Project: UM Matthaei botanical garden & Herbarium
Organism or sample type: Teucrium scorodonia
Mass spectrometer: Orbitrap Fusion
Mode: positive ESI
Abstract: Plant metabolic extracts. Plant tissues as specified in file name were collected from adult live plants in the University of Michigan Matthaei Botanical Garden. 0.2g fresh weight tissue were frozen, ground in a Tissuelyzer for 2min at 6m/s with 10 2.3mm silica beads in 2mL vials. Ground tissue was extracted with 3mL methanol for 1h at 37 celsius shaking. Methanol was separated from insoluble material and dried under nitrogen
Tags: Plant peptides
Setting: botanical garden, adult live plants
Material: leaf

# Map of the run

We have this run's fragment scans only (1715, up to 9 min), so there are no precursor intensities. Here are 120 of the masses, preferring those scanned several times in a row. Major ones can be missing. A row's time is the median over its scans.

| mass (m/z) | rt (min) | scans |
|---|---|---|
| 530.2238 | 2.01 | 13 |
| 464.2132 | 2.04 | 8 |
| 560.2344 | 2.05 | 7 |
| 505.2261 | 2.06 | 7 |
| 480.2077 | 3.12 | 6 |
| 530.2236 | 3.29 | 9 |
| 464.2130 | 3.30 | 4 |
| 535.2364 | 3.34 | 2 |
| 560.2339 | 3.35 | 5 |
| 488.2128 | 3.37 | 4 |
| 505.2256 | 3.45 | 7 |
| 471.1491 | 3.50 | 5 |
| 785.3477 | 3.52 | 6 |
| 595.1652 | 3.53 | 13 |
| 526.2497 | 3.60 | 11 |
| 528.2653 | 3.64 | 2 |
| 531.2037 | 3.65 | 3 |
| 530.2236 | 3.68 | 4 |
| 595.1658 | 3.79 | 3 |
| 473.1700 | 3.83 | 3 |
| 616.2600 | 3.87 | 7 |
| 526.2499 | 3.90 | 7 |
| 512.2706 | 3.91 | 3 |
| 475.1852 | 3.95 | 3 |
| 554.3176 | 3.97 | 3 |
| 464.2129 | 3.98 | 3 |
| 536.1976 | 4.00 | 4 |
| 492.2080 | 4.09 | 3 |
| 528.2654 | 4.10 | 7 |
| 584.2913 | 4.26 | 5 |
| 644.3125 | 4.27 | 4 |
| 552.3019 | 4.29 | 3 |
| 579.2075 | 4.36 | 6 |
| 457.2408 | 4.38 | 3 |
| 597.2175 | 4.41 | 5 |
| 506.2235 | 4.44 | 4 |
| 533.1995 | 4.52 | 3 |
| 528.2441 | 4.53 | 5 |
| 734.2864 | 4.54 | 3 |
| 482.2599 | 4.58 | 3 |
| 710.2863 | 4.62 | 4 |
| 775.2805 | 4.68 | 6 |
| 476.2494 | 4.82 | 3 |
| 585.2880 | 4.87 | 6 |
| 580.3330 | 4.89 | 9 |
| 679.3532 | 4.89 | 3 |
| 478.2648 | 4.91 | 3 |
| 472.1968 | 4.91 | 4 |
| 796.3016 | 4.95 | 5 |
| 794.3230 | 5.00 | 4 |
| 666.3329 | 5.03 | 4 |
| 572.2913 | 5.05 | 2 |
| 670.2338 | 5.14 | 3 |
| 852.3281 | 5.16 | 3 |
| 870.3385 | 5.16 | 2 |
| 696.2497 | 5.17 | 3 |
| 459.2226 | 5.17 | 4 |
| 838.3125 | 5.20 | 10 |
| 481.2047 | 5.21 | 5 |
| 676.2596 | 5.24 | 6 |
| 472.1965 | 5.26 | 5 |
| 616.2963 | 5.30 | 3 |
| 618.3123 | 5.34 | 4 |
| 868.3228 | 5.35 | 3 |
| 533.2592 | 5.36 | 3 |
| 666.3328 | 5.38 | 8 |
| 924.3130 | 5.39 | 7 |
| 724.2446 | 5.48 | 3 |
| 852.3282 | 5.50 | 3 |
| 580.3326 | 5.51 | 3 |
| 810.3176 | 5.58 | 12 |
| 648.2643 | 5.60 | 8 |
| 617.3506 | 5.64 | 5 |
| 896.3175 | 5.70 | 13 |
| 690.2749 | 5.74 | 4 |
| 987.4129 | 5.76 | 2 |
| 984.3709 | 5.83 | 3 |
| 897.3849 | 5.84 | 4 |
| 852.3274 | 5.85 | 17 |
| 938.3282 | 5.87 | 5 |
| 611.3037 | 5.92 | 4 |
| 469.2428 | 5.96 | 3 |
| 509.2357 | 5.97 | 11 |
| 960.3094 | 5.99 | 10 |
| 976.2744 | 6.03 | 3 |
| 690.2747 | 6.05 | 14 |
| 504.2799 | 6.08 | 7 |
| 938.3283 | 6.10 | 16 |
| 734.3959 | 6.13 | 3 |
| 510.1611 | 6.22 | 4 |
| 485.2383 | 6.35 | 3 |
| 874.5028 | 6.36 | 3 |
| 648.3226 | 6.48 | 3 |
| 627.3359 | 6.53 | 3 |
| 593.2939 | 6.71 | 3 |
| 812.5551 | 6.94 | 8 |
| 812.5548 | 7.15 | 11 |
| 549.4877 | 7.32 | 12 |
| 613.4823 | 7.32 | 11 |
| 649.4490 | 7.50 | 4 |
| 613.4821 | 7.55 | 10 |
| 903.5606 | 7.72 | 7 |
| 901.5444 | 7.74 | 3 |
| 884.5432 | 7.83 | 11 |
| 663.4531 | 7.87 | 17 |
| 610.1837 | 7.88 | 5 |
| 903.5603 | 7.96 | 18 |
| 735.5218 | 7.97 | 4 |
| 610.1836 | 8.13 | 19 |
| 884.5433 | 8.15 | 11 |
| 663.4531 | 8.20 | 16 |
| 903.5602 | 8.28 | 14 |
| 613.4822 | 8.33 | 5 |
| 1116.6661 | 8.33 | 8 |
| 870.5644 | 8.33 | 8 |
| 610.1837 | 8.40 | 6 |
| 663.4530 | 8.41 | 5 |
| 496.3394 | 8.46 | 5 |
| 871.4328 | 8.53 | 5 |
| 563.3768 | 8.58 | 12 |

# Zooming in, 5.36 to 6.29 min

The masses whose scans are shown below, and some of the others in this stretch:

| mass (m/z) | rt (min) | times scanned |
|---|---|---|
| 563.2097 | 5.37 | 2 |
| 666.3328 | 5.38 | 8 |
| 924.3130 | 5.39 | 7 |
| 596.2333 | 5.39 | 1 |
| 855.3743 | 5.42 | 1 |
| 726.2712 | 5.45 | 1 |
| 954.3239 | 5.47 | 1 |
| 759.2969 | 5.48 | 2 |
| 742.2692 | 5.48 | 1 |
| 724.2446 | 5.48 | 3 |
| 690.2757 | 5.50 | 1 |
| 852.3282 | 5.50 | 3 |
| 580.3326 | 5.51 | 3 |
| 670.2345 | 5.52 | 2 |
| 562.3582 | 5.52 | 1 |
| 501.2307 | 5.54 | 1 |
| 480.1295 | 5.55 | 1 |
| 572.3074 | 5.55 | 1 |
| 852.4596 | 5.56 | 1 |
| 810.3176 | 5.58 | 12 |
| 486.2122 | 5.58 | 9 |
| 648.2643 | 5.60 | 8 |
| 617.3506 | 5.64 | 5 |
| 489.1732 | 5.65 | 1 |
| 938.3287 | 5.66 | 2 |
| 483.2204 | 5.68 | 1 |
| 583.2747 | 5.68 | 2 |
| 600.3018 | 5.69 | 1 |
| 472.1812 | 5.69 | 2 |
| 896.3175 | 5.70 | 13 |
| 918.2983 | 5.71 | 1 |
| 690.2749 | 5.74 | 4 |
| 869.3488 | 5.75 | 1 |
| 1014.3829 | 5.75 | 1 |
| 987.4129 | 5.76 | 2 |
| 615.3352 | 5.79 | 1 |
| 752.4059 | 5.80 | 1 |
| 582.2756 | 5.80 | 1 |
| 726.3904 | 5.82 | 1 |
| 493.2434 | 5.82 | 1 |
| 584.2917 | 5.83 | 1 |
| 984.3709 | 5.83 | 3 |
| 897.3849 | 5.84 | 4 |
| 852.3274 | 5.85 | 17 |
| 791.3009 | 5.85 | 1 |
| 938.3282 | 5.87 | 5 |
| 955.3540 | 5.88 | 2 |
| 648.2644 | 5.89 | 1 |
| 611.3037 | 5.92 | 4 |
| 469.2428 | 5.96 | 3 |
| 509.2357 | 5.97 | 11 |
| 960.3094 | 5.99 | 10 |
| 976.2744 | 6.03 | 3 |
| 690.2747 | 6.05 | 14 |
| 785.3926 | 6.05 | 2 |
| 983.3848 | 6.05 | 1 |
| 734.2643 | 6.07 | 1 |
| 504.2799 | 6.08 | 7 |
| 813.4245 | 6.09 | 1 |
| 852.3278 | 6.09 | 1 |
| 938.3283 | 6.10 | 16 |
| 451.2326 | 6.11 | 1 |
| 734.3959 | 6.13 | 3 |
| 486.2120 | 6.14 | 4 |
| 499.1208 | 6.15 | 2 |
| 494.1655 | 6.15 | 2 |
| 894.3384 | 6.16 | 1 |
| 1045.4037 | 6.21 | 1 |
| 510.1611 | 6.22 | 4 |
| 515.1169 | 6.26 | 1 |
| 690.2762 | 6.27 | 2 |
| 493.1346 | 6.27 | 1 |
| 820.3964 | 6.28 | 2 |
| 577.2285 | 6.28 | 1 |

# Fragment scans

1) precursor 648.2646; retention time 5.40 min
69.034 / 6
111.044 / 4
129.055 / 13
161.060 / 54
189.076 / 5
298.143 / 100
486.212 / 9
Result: Likely formula C32H41NO13 ([M+H]+, ion C32H42NO13+). Estimated probability 0.99. Class: Organooxygen compounds.
Peak formulas, by exact mass:
486.212 C26H32NO8+
298.143 C18H20NO3+
189.076 C8H13O5+
161.060 C10H9O2+
129.055 C6H9O3+
111.044 C6H7O2+
69.034 C4H5O+

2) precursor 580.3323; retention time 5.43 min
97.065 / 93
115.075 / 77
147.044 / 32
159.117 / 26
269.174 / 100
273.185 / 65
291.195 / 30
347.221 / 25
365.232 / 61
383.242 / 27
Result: Likely formula C27H46O12 ([M+NH4]+, ion C27H50NO12+). Estimated probability 0.98.
Peak formulas, by exact mass:
383.242 C21H35O6+
291.195 C18H27O3+
273.185 C18H25O2+
269.174 C15H25O4+
159.117 C12H15+
147.044 C9H7O2+
115.075 C6H11O2+
97.065 C6H9O+

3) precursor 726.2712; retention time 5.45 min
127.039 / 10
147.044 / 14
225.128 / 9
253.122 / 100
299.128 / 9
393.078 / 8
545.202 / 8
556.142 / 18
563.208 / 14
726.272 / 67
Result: Best ion formula, uncertain: C35H45NNaO14+. This ion alone may not settle the call. Estimated probability 0.59.
Peak formulas, by exact mass:
726.272 precursor
556.142 C25H27NNaO12+
299.128 C18H19O4+
253.122 C17H17O2+
225.128 C16H17O+
147.044 C9H7O2+

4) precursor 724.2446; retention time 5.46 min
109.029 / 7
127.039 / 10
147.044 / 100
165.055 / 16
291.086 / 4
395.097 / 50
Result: Likely formula C33H38O17 ([M+NH4]+, ion C33H42NO17+). Estimated probability 0.97.
Peak formulas, by exact mass:
395.097 C18H19O10+
291.086 C15H15O6+
165.055 C9H9O3+
147.044 C9H7O2+
109.029 C6H5O2+

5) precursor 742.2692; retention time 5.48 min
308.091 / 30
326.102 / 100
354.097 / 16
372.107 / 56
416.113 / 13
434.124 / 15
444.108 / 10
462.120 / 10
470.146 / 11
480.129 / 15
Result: Ranked ion formulas (unconfirmed): C37H44NO15+ 0.25.

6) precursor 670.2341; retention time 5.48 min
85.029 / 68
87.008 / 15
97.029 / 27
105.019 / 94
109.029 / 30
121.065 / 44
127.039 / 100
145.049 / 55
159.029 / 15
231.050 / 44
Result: Likely formula C30H36O16 ([M+NH4]+, ion C30H40NO16+). Estimated probability 0.86.
Peak formulas, by exact mass:
231.050 C9H11O7+
159.029 C6H7O5+
145.049 C6H9O4+
121.065 C8H9O+
109.029 C6H5O2+
105.019 C3H5O4+
97.029 C5H5O2+
87.008 C3H3O3+
85.029 C4H5O2+

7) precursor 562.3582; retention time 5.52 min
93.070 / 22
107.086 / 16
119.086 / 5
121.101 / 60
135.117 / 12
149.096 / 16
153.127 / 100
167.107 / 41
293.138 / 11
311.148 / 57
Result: Ranked ion formulas (unconfirmed): C28H52NO10+ 0.70. Assuming C28H52NO10+: peaks explained: 293.138 C16H21O5+, 167.107 C10H15O2+, 153.127 C10H17O+, 149.096 C10H13O+, 135.117 C10H15+, 121.101 C9H13+, 119.086 C9H11+, 107.086 C8H11+, 93.070 C7H9+.

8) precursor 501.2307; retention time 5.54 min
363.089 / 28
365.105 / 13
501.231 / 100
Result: Likely formula C22H38O11 ([M+Na]+, ion C22H38NaO11+). Estimated probability 0.99.
Peak formulas, by exact mass:
501.231 precursor
365.105 C12H22NaO11+
363.089 C12H20NaO11+
Structure candidates for C22H38O11 [M+Na]+, most likely first:
C=CC(C)(CCC=C(C)C)OC1OC(COC2OC(CO)C(O)C(O)C2O)C(O)C(O)C1O (in silico) (0.15)
C=CC(C)(CCC=C(C)C)OC1OC(CO)C(OC2OC(CO)C(O)C(O)C2O)C(O)C1O (0.07)
Jasminoside N, CC(C)=CCCC(C)=CCOC1OC(COC2OC(CO)C(O)C(O)C2O)C(O)C(O)C1O (0.05)
not listed (0.73)

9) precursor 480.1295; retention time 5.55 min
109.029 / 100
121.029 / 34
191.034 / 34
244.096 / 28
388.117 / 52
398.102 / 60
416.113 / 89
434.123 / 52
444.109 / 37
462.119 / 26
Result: The ion is C25H22NO9+. Estimated probability 0.94.
Peak formulas, by exact mass:
462.119 C25H20NO8+ loss of H2O
444.109 C25H18NO7+ loss of 2 H2O
434.123 C24H20NO7+ loss of CH2O2
416.113 C24H18NO6+ loss of CH2O2 + H2O
398.102 C24H16NO5+
388.117 C23H18NO5+ loss of C2H4O4
191.034 C10H7O4+
121.029 C7H5O2+
109.029 C6H5O2+

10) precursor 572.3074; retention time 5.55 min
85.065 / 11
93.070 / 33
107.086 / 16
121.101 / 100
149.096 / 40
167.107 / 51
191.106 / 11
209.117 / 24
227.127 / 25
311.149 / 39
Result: Likely formula C28H42O11 ([M+NH4]+, ion C28H46NO11+). Estimated probability 0.99.
Peak formulas, by exact mass:
311.149 C16H23O6+
227.127 C12H19O4+
209.117 C12H17O3+
191.106 C12H15O2+
167.107 C10H15O2+
149.096 C10H13O+
121.101 C9H13+
107.086 C8H11+
93.070 C7H9+
85.065 C5H9O+

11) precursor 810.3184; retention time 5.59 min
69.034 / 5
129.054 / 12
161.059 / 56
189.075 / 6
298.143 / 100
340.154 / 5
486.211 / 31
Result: Likely formula C38H51NO18 ([M+H]+, ion C38H52NO18+). Estimated probability 0.99.
Peak formulas, by exact mass:
340.154 C20H22NO4+
298.143 C18H20NO3+
189.075 C8H13O5+
161.059 C10H9O2+
129.054 C6H9O3+
69.034 C4H5O+

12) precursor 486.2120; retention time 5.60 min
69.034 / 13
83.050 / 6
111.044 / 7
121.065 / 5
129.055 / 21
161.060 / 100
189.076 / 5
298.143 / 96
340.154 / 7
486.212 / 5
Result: Likely formula C26H31NO8 ([M+H]+, ion C26H32NO8+). Estimated probability 0.99.
Peak formulas, by exact mass:
486.212 precursor
340.154 C20H22NO4+
298.143 C18H20NO3+
189.076 C8H13O5+
161.060 C10H9O2+
129.055 C6H9O3+
121.065 C8H9O+
111.044 C6H7O2+
83.050 C5H7O+
69.034 C4H5O+
Structure candidates for C26H31NO8 [M+H]+, most likely first:
COc1ccc(C=CC(=O)NCCc2ccc(OC3OC(C)C(OC(C)=O)C(O)C3O)cc2)cc1 (in silico) (0.16)
not listed (0.84)

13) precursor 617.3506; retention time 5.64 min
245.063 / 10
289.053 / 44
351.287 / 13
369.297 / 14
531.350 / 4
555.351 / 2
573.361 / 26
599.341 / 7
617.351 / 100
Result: Likely formula C29H54O12 ([M+Na]+, ion C29H54NaO12+). Estimated probability 0.88.
Peak formulas, by exact mass:
617.351 precursor
599.341 C29H52NaO11+ loss of H2O
573.361 C28H54NaO10+ loss of CO2
555.351 C28H52NaO9+ loss of CH2O3
531.350 C26H52NaO9+ loss of C3H2O3
369.297 C20H42NaO4+
351.287 C20H40NaO3+
289.053 C9H14NaO9+
245.063 C8H14NaO7+

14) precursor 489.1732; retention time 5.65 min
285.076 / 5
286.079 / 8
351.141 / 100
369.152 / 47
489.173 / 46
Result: Likely formula C23H30O10 ([M+Na]+, ion C23H30NaO10+). Estimated probability 0.99.
Peak formulas, by exact mass:
489.173 precursor
369.152 C16H26NaO8+
351.141 C16H24NaO7+
285.076 C16H13O5+

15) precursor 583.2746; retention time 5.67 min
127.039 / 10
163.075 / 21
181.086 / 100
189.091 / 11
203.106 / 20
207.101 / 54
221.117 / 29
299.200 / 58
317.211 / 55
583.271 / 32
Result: The ion is C29H43O12+. Estimated probability 0.99.
Peak formulas, by exact mass:
583.271 precursor
317.211 C20H29O3+
299.200 C20H27O2+
221.117 C13H17O3+
207.101 C12H15O3+
203.106 C13H15O2+
189.091 C12H13O2+
181.086 C10H13O3+
163.075 C10H11O2+

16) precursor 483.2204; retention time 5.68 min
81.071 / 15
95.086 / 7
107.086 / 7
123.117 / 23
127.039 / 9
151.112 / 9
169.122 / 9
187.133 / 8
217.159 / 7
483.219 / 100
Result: Low-mass fragments fit 123.117 C9H15+, 107.086 C8H11+, 95.086 C7H11+, 81.071 C6H9+. Ranked ion formulas (unconfirmed): C24H35O10+ 0.11; C22H36NaO10+ 0.09.

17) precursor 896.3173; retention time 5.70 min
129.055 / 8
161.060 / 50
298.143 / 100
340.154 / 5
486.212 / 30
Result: Likely formula C41H53NO21 ([M+H]+, ion C41H54NO21+). Estimated probability 0.97. Class: Organooxygen compounds.
Peak formulas, by exact mass:
486.212 C26H32NO8+
340.154 C20H22NO4+
298.143 C18H20NO3+
161.060 C10H9O2+
129.055 C6H9O3+

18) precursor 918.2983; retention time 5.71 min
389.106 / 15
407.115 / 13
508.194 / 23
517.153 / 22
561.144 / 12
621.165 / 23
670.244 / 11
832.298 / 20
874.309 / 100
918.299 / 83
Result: Comes out with scan 17, and together they fit one molecule, C41H53NO21, as [M+H]+ there and [M+Na]+ here. The ion is then C41H53NNaO21+.
Peak formulas, by exact mass:
918.299 precursor
874.309 C40H53NNaO19+ loss of CO2
670.244 C23H44NO21+
508.194 C26H31NNaO8+
389.106 C14H22NaO11+

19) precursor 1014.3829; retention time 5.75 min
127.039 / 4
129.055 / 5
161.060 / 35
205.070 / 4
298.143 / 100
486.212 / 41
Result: The ion is C46H64NO24+. Estimated probability 1.00.
Peak formulas, by exact mass:
486.212 C26H32NO8+
298.143 C18H20NO3+
205.070 C8H13O6+
161.060 C10H9O2+
129.055 C6H9O3+

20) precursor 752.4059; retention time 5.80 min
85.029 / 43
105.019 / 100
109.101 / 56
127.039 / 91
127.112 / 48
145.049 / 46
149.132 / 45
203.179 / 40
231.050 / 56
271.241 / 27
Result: Best ion formula, uncertain: C35H62NO16+. This ion alone may not settle the call. Estimated probability 0.55.
Peak formulas, by exact mass:
231.050 C9H11O7+
203.179 C15H23+
149.132 C11H17+
145.049 C6H9O4+
127.112 C8H15O+
109.101 C8H13+
105.019 C3H5O4+
85.029 C4H5O2+

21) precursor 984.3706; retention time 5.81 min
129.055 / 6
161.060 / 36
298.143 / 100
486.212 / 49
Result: The ion is C45H62NO23+. Estimated probability 0.98. Class: Organooxygen compounds.
Peak formulas, by exact mass:
486.212 C26H32NO8+
298.143 C18H20NO3+
161.060 C10H9O2+
129.055 C6H9O3+

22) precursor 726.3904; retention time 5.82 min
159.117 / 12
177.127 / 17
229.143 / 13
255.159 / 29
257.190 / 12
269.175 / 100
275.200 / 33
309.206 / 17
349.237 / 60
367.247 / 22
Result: Best ion formula, uncertain: C33H60NO16+. Estimated probability 0.59.
Peak formulas, by exact mass:
367.247 C21H35O5+
349.237 C21H33O4+
309.206 C18H29O4+
275.200 C18H27O2+
269.175 C15H25O4+
257.190 C18H25O+
255.159 C14H23O4+
229.143 C12H21O4+
177.127 C12H17O+
159.117 C12H15+

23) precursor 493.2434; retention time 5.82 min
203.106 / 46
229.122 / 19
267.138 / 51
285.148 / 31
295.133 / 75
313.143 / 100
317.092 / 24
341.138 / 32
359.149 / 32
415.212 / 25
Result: Likely formula C26H36O9 ([M+H]+, ion C26H37O9+). Estimated probability 0.92.
Peak formulas, by exact mass:
415.212 C24H31O6+ loss of C2H6O3
359.149 C20H23O6+
313.143 C19H21O4+
285.148 C18H21O3+
267.138 C18H19O2+
229.122 C15H17O2+
203.106 C13H15O2+

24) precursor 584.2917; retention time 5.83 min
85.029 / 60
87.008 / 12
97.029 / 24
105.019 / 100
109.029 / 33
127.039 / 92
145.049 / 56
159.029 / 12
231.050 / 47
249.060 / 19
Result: Low-mass fragments fit 109.029 C6H5O2+, 105.019 C3H5O4+, 97.029 C5H5O2+, 87.008 C3H3O3+, 85.029 C4H5O2+.

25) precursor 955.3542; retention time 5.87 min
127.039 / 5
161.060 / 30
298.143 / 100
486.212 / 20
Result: Likely formula C43H55NO22 ([M+NH4]+, ion C43H59N2O22+). Estimated probability 0.83. Class: Organooxygen compounds. This ion alone may not settle the call.
Peak formulas, by exact mass:
486.212 C26H32NO8+
298.143 C18H20NO3+
161.060 C10H9O2+

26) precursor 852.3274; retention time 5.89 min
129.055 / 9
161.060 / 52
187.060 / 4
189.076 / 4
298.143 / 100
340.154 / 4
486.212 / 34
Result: Likely formula C40H53NO19 ([M+H]+, ion C40H54NO19+). Estimated probability 0.99. Class: Organooxygen compounds.
Peak formulas, by exact mass:
486.212 C26H32NO8+
340.154 C20H22NO4+
298.143 C18H20NO3+
189.076 C8H13O5+
187.060 C8H11O5+
161.060 C10H9O2+
129.055 C6H9O3+

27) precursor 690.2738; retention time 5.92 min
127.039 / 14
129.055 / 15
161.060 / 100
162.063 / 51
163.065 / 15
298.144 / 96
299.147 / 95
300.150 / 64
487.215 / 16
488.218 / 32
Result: Unknown.

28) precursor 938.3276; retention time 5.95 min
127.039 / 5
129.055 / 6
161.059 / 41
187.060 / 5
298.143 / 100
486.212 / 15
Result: The ion is C43H56NO22+. Estimated probability 0.98. Class: Organooxygen compounds.
Peak formulas, by exact mass:
486.212 C26H32NO8+
298.143 C18H20NO3+
187.060 C8H11O5+
161.059 C10H9O2+
129.055 C6H9O3+

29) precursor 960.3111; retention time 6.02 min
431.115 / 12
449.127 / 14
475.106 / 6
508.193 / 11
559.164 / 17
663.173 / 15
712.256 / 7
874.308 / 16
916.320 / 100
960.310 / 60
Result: Likely formula C43H55NO22 ([M+Na]+, ion C43H55NNaO22+). Estimated probability 0.89. Class: Organooxygen compounds.
Peak formulas, by exact mass:
960.310 precursor
916.320 C42H55NNaO20+ loss of CO2
663.173 C25H36NaO19+
475.106 C17H24NaO14+
449.127 C16H26NaO13+

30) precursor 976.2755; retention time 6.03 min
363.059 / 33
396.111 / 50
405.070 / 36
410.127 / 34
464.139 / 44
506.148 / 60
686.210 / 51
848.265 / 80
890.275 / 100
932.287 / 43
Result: Precursor loses CO2 to 932.287, C3H2O3 to 890.275.

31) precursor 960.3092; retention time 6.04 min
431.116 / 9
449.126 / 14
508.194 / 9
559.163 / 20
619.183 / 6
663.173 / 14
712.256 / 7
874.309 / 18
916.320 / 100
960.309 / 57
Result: Likely formula C43H55NO22 ([M+Na]+, ion C43H55NNaO22+). Estimated probability 0.89.
Peak formulas, by exact mass:
960.309 precursor
916.320 C42H55NNaO20+ loss of CO2

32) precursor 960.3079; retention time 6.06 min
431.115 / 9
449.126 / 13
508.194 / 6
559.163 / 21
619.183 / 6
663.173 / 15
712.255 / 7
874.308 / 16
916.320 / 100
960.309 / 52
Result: Likely formula C43H55NO22 ([M+Na]+, ion C43H55NNaO22+). Estimated probability 0.89. Class: Organooxygen compounds.
Peak formulas, by exact mass:
960.309 precursor
916.320 C42H55NNaO20+ loss of CO2
712.255 C25H46NO22+
449.126 C16H26NaO13+

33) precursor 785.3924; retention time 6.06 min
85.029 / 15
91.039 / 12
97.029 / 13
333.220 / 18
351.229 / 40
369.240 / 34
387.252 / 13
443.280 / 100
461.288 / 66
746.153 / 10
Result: Precursor loses C12H20O10 to 461.288. Low-mass fragments fit 97.029 C5H5O2+, 91.039 C3H7O3+, 85.029 C4H5O2+.

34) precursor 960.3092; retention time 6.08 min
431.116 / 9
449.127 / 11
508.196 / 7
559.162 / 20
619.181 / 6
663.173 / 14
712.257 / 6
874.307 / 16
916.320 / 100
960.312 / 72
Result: Likely formula C43H55NO22 ([M+Na]+, ion C43H55NNaO22+). Estimated probability 0.88. Class: Organooxygen compounds.
Peak formulas, by exact mass:
960.312 precursor
916.320 C42H55NNaO20+ loss of CO2
712.257 C34H43NNaO14+
449.127 C16H26NaO13+
431.116 C16H24NaO12+

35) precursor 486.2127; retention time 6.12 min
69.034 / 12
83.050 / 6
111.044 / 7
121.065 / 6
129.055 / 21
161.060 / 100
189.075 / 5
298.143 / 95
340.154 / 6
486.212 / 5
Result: Likely formula C26H31NO8 ([M+H]+, ion C26H32NO8+). Estimated probability 0.99.
Peak formulas, by exact mass:
486.212 precursor
340.154 C20H22NO4+
298.143 C18H20NO3+
189.075 C8H13O5+
161.060 C10H9O2+
129.055 C6H9O3+
121.065 C8H9O+
111.044 C6H7O2+
83.050 C5H7O+
69.034 C4H5O+
Structure candidates for C26H31NO8 [M+H]+, most likely first:
COc1ccc(C=CC(=O)NCCc2ccc(OC3OC(C)C(OC(C)=O)C(O)C3O)cc2)cc1 (in silico) (0.16)
not listed (0.84)

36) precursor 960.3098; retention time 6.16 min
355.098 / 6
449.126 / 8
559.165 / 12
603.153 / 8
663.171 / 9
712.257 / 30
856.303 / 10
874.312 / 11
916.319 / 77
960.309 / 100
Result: Likely formula C43H55NO22 ([M+Na]+, ion C43H55NNaO22+). Estimated probability 0.87.
Peak formulas, by exact mass:
960.309 precursor
916.319 C42H55NNaO20+ loss of CO2
874.312 C40H53NNaO19+ loss of C3H2O3
712.257 C34H43NNaO14+
663.171 C32H32NaO14+
603.153 C23H32NaO17+
355.098 C23H15O4+

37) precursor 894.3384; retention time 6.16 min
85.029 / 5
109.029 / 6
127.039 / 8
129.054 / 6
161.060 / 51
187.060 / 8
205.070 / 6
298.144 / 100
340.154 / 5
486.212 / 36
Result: Likely formula C42H55NO20 ([M+H]+, ion C42H56NO20+). Estimated probability 0.92.
Peak formulas, by exact mass:
486.212 C26H32NO8+
340.154 C20H22NO4+
298.144 C18H20NO3+
205.070 C8H13O6+
187.060 C8H11O5+
161.060 C10H9O2+
129.054 C6H9O3+
109.029 C6H5O2+
85.029 C4H5O2+

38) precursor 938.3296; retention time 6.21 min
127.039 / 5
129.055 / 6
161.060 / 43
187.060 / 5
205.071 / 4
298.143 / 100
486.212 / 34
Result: Likely formula C43H55NO22 ([M+H]+, ion C43H56NO22+). Estimated probability 0.87. Class: Organooxygen compounds.
Peak formulas, by exact mass:
486.212 C26H32NO8+
298.143 C18H20NO3+
205.071 C8H13O6+
187.060 C8H11O5+
161.060 C10H9O2+
129.055 C6H9O3+

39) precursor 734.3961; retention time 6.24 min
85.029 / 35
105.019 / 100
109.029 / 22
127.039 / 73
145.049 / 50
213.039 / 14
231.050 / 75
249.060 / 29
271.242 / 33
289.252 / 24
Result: Likely formula C35H56O15 ([M+NH4]+, ion C35H60NO15+). Estimated probability 0.95.
Peak formulas, by exact mass:
289.252 C20H33O+
271.242 C20H31+
249.060 C9H13O8+
231.050 C9H11O7+
213.039 C9H9O6+
145.049 C6H9O4+
109.029 C6H5O2+
105.019 C3H5O4+
85.029 C4H5O2+

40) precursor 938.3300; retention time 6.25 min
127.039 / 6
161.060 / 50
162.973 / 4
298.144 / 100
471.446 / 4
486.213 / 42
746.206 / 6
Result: Likely formula C43H55NO22 ([M+H]+, ion C43H56NO22+). Estimated probability 0.84. Class: Organooxygen compounds.
Peak formulas, by exact mass:
486.213 C26H32NO8+
298.144 C18H20NO3+
161.060 C10H9O2+

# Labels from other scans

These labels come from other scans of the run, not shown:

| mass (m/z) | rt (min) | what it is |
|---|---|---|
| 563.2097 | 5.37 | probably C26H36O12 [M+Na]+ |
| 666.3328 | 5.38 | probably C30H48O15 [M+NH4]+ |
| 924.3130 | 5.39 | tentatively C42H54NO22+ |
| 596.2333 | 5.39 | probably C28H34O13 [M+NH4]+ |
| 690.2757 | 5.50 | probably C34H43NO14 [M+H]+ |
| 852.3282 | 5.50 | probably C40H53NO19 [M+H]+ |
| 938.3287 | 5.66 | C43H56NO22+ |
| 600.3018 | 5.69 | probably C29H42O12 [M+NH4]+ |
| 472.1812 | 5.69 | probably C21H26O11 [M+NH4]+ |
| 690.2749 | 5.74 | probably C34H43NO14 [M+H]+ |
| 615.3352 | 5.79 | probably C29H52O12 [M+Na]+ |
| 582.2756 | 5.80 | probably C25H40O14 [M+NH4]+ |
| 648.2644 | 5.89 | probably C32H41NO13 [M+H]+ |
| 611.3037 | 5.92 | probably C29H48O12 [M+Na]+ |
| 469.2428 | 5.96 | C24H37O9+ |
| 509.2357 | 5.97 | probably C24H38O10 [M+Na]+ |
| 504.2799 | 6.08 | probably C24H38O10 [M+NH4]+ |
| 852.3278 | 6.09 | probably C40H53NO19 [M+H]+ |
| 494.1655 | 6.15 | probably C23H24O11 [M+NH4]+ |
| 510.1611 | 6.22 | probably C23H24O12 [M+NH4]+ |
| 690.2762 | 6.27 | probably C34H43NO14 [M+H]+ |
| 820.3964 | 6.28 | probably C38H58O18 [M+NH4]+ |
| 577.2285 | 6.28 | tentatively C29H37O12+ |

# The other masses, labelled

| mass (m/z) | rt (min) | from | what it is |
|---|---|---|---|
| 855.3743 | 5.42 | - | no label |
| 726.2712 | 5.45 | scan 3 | tentatively C35H45NNaO14+ |
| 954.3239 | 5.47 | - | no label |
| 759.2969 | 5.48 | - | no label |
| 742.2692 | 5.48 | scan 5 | no label |
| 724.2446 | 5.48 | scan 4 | probably C33H38O17 [M+NH4]+ |
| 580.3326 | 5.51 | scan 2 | probably C27H46O12 [M+NH4]+ |
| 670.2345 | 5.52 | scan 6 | probably C30H36O16 [M+NH4]+ |
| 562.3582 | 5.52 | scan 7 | no label |
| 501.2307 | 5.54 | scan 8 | probably C22H38O11 [M+Na]+ |
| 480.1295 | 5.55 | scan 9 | C25H22NO9+ |
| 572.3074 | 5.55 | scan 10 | probably C28H42O11 [M+NH4]+ |
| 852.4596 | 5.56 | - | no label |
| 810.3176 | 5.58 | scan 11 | probably C38H51NO18 [M+H]+ |
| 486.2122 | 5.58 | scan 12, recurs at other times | probably C26H31NO8 [M+H]+ (perhaps background, or a peak's tail) |
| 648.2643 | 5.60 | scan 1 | probably C32H41NO13 [M+H]+ |
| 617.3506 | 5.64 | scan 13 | probably C29H54O12 [M+Na]+ |
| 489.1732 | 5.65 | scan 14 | probably C23H30O10 [M+Na]+ |
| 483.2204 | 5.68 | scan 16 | no label |
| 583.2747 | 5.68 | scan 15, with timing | probably [M+H]+ of the molecule that gives 600.3018 (C29H42O12) |
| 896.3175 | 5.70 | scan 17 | probably C41H53NO21 [M+H]+ |
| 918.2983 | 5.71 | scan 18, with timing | probably [M+Na]+ of the molecule that gives 896.3175 (C41H53NO21) |
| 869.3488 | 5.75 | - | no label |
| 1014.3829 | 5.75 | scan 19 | C46H64NO24+ |
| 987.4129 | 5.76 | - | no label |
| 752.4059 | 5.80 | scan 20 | tentatively C35H62NO16+ |
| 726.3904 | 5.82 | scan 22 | tentatively C33H60NO16+ |
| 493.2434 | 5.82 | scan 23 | probably C26H36O9 [M+H]+ |
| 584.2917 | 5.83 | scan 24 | no label |
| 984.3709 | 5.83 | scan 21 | C45H62NO23+ |
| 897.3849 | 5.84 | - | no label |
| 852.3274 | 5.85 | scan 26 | probably C40H53NO19 [M+H]+ |
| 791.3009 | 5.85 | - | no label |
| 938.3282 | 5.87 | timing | probably [M+H]+ of the molecule that gives 955.3540 (C43H55NO22) |
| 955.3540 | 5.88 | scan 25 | probably C43H55NO22 [M+NH4]+ |
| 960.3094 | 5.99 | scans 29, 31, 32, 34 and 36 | probably C43H55NO22 [M+Na]+ |
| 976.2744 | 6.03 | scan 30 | no label |
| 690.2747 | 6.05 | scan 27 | no label |
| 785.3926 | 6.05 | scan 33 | no label |
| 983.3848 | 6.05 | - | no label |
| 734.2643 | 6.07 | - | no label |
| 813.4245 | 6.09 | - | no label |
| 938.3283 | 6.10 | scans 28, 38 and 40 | probably C43H55NO22 [M+H]+ |
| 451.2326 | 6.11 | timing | probably [M+H-2H2O]+ of the molecule that gives 504.2799 (C24H38O10) |
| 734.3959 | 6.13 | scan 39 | probably C35H56O15 [M+NH4]+ |
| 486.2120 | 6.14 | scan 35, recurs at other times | probably C26H31NO8 [M+H]+ (perhaps background, or a peak's tail) |
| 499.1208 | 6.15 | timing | probably [M+Na]+ of the molecule that gives 494.1655 (C23H24O11) |
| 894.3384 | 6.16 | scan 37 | probably C42H55NO20 [M+H]+ |
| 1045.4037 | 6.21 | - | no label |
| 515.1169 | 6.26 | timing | probably [M+Na]+ of the molecule that gives 510.1611 (C23H24O12) |
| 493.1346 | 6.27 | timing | probably [M+H]+ of the molecule that gives 510.1611 (C23H24O12) |

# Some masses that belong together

- At 5.69 min, 2 masses probably come from one molecule, C29H42O12: 600.3018 [M+NH4]+ and 583.2747 [M+H]+.
- At 5.70 min, 2 masses probably come from one molecule, C41H53NO21: 896.3175 [M+H]+ and 918.2983 [M+Na]+.
- At 5.88 min, 2 masses probably come from one molecule, C43H55NO22: 955.3540 [M+NH4]+ and 938.3282 [M+H]+.
- At 6.08 min, 2 masses probably come from one molecule, C24H38O10: 504.2799 [M+NH4]+ and 451.2326 [M+H-2H2O]+.
- At 6.15 min, 2 masses probably come from one molecule, C23H24O11: 494.1655 [M+NH4]+ and 499.1208 [M+Na]+.
- At 6.22 min, 3 masses probably come from one molecule, C23H24O12: 510.1611 [M+NH4]+, 493.1346 [M+H]+ and 515.1169 [M+Na]+.